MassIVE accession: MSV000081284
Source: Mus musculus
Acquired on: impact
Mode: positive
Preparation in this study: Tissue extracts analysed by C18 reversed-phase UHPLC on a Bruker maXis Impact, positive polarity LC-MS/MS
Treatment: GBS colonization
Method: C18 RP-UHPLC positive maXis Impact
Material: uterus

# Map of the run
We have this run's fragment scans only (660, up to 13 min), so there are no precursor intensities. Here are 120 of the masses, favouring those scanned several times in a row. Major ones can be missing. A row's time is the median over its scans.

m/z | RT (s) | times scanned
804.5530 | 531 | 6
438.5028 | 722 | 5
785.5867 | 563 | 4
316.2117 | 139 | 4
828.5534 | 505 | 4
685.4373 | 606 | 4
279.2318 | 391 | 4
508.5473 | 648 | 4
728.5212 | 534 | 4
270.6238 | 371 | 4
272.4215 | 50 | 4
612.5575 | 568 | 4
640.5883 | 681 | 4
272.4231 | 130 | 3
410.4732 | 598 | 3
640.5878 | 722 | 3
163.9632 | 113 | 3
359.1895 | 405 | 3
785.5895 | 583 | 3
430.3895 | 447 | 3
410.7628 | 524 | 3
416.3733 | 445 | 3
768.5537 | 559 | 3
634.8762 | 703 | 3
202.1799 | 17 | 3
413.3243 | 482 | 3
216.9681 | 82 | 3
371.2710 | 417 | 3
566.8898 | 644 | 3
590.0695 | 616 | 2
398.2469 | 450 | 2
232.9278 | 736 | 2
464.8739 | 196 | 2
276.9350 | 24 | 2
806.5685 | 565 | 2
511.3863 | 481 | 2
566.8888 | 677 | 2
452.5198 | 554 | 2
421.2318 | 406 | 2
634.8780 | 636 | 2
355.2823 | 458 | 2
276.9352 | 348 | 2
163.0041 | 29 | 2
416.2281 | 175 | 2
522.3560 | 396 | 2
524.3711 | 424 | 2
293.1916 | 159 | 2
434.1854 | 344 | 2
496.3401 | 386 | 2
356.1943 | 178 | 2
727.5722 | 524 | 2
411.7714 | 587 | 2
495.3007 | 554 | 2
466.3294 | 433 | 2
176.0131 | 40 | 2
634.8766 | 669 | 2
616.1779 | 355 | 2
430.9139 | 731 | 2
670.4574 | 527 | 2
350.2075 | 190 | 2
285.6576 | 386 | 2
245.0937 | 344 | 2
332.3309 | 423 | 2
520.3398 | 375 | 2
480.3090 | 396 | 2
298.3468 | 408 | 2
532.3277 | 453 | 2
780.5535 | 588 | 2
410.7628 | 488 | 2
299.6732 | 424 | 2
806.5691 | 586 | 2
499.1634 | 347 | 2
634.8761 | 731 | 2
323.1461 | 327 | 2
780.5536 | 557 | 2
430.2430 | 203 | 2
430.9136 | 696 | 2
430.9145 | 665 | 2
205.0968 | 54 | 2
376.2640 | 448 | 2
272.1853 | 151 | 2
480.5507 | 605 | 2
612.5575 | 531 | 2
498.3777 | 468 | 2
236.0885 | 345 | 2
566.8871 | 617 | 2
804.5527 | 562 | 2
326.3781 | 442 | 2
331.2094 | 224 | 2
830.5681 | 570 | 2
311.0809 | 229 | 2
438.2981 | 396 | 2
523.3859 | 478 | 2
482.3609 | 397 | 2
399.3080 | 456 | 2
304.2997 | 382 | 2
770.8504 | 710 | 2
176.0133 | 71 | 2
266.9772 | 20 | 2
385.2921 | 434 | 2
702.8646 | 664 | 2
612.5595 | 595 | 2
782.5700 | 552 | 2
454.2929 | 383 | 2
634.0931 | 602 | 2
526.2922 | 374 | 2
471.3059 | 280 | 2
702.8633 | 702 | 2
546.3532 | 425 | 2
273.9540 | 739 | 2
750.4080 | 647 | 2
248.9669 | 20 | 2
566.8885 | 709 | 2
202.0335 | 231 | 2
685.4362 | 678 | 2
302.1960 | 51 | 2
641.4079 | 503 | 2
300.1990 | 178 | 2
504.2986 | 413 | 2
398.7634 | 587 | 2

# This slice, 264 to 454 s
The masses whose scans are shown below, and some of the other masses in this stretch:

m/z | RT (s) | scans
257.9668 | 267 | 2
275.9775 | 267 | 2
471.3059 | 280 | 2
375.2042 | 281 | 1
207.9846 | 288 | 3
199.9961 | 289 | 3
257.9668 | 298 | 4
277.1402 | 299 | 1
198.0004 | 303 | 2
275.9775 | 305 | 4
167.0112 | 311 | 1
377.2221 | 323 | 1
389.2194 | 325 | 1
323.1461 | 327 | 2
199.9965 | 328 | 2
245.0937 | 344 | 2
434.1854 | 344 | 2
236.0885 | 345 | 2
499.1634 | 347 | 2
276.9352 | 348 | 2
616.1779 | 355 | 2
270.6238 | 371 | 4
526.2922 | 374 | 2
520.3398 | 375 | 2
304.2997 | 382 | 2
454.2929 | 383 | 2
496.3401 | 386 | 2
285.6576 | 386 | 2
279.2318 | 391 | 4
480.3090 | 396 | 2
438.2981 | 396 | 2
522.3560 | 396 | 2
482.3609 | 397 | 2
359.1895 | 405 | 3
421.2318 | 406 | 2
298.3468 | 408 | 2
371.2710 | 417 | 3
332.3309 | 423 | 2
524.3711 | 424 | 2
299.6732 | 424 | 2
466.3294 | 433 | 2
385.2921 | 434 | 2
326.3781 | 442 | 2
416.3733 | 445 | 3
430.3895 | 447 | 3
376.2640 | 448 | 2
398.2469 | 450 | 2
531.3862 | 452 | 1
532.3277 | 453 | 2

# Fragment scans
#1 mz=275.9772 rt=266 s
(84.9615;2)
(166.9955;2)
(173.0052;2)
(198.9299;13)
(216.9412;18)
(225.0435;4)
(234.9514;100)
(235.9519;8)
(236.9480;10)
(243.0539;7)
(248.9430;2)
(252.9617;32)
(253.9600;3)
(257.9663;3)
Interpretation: Reads as inorganic or metal-containing ion.

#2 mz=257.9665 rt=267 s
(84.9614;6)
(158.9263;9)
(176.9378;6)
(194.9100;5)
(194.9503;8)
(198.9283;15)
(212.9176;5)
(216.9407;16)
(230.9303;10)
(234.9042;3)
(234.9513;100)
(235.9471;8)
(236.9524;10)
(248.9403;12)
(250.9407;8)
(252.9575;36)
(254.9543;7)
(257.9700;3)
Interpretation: Reads as inorganic or metal-containing ion.

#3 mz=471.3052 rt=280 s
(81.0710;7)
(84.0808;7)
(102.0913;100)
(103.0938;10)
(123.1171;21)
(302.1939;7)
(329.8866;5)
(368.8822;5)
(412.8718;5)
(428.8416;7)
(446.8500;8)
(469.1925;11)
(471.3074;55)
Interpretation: Tentative composition C24H43N2O7+. A better scan would help confirm this.
Peak assignments:
- 84.0808 = C5H10N+
- 102.0913 = C5H12NO+
- 123.1171 = C9H15+
- 471.3074 = C24H43N2O7+ (precursor)

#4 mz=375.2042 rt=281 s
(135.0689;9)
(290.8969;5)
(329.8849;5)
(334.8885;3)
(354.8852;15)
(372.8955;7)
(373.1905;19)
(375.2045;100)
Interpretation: The ion is C22H28N2NaO2+. This ion alone may not settle the call.

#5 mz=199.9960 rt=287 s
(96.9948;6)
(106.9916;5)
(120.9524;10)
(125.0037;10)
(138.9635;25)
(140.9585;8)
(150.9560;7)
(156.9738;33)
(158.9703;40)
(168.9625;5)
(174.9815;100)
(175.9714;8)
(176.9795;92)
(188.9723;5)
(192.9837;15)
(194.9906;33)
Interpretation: Reads as inorganic or metal-containing ion.

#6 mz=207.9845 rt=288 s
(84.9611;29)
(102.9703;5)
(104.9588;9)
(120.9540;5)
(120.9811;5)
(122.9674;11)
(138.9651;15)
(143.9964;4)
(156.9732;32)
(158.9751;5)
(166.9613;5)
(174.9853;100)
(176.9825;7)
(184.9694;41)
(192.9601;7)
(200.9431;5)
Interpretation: Reads as inorganic or metal-containing ion.

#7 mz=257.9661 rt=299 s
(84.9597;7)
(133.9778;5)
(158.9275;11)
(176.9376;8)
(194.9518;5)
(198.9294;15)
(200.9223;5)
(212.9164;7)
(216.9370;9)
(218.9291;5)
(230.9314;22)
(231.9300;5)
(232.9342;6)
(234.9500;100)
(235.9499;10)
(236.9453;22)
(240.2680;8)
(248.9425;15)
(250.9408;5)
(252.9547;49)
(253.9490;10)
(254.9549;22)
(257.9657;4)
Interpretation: Reads as inorganic or metal-containing ion.

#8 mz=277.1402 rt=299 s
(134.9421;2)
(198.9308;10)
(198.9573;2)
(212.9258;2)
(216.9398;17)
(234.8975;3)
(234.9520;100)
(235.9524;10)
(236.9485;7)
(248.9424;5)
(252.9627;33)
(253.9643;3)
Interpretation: Reads as inorganic or metal-containing ion.

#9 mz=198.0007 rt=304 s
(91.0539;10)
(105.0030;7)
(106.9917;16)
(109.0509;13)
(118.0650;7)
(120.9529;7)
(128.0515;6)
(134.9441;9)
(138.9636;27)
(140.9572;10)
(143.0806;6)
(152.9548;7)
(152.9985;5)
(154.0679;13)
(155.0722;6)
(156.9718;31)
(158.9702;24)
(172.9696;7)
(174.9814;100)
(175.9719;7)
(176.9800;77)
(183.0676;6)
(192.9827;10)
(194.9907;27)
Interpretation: Reads as inorganic or metal-containing ion.

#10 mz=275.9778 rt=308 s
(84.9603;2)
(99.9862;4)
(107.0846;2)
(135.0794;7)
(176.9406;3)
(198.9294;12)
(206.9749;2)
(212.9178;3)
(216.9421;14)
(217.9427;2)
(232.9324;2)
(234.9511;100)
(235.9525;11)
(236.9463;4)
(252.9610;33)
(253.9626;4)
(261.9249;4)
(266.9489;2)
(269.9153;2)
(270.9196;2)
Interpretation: Reads as inorganic or metal-containing ion.

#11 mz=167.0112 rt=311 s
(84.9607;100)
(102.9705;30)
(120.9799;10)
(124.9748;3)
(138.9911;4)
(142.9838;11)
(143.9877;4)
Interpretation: Reads as inorganic or metal-containing ion.

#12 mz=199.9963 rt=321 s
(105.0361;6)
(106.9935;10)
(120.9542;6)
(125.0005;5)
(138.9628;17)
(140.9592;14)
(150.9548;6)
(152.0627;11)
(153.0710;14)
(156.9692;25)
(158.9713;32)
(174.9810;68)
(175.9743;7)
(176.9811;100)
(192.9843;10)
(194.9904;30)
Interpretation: Reads as inorganic or metal-containing ion.

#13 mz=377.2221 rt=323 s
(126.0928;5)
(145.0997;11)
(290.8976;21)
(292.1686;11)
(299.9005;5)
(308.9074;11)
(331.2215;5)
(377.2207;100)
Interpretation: Tentative composition C24H29N2O2+. A better scan would help confirm this.

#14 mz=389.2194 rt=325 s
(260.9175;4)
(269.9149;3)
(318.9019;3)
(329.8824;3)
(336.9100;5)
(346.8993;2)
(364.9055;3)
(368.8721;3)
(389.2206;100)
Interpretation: Tentative composition C23H30N2NaO2+. A better scan would help confirm this.

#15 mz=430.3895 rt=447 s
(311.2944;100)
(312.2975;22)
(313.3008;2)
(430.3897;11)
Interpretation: [M]+ of C25H52NO4; a weak lead is bis(2-hydroxyethyl)-methyl-(2-octadecanoyloxyethyl)azanium, CCCCCCCCCCCCCCCCCC(=O)OCC[N+](C)(CCO)CCO or something close to it.
Peak assignments:
- 311.2944 = C20H39O2+
- 430.3897 = C25H52NO4+ (precursor)

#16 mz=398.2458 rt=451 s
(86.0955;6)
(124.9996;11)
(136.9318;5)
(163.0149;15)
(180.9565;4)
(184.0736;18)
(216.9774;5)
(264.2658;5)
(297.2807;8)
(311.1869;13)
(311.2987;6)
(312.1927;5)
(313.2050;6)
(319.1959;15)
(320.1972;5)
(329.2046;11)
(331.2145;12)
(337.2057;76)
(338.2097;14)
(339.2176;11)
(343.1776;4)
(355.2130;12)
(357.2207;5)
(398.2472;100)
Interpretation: The ion is C26H33NNaO+. This ion alone may not settle the call.

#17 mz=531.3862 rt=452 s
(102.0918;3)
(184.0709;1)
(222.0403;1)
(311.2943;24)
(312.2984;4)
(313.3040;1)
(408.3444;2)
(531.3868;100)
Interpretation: Tentative composition C27H56NaO8+. Class: Organooxygen compounds. This ion alone may not settle the call.
Peak assignments:
- 311.2943 = C20H39O2+
- 531.3868 = C27H56NaO8+ (precursor)

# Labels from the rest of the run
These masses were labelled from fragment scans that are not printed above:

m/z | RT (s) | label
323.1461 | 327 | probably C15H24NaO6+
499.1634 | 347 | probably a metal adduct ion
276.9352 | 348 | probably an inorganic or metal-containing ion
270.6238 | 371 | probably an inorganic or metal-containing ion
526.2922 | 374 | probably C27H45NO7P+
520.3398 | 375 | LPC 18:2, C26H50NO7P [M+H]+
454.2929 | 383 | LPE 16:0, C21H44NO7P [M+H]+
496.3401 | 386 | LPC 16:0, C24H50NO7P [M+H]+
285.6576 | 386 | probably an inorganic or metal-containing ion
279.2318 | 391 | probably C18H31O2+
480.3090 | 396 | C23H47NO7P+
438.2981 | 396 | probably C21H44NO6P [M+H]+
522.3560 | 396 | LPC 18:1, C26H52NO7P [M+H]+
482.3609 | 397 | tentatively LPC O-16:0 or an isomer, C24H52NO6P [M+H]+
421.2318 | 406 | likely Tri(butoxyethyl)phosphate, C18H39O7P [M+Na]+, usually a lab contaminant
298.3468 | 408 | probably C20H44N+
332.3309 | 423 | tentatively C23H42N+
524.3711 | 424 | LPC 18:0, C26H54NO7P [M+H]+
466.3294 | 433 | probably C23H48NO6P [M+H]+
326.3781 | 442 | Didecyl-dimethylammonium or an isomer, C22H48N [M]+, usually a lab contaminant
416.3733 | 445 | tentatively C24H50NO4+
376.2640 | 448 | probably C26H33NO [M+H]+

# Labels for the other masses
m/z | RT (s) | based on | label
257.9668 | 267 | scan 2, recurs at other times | probably an inorganic or metal-containing ion (perhaps background, or a peak's tail)
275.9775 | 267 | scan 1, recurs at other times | probably an inorganic or metal-containing ion (perhaps background, or a peak's tail)
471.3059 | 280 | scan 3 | tentatively C24H43N2O7+
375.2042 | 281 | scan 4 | probably C22H28N2NaO2+
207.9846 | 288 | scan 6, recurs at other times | probably an inorganic or metal-containing ion (perhaps background, or a peak's tail)
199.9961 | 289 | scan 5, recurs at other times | probably an inorganic or metal-containing ion (perhaps background, or a peak's tail)
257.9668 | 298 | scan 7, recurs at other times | probably an inorganic or metal-containing ion (perhaps background, or a peak's tail)
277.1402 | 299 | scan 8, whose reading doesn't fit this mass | unknown
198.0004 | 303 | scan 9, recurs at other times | probably an inorganic or metal-containing ion (perhaps background, or a peak's tail)
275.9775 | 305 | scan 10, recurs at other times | probably an inorganic or metal-containing ion (perhaps background, or a peak's tail)
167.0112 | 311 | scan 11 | probably an inorganic or metal-containing ion
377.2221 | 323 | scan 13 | tentatively C24H29N2O2+
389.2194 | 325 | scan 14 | tentatively C23H30N2NaO2+
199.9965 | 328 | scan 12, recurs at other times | probably an inorganic or metal-containing ion (perhaps background, or a peak's tail)
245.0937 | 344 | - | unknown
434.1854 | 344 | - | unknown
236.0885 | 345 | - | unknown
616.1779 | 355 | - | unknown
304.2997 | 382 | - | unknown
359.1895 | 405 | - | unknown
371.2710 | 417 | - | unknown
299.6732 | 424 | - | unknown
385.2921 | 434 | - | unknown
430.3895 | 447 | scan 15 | tentatively bis(2-hydroxyethyl)-methyl-(2-octadecanoyloxyethyl)azanium or an isomer, C25H52NO4 [M]+, usually a lab contaminant
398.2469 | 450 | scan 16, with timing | probably [M+Na]+ of the molecule that gives 376.2640 (C26H33NO)
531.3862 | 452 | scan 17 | tentatively C27H56NaO8+
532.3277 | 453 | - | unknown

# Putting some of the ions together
- At 448 s, 2 masses probably come from one molecule, C26H33NO: 376.2640 [M+H]+ and 398.2469 [M+Na]+.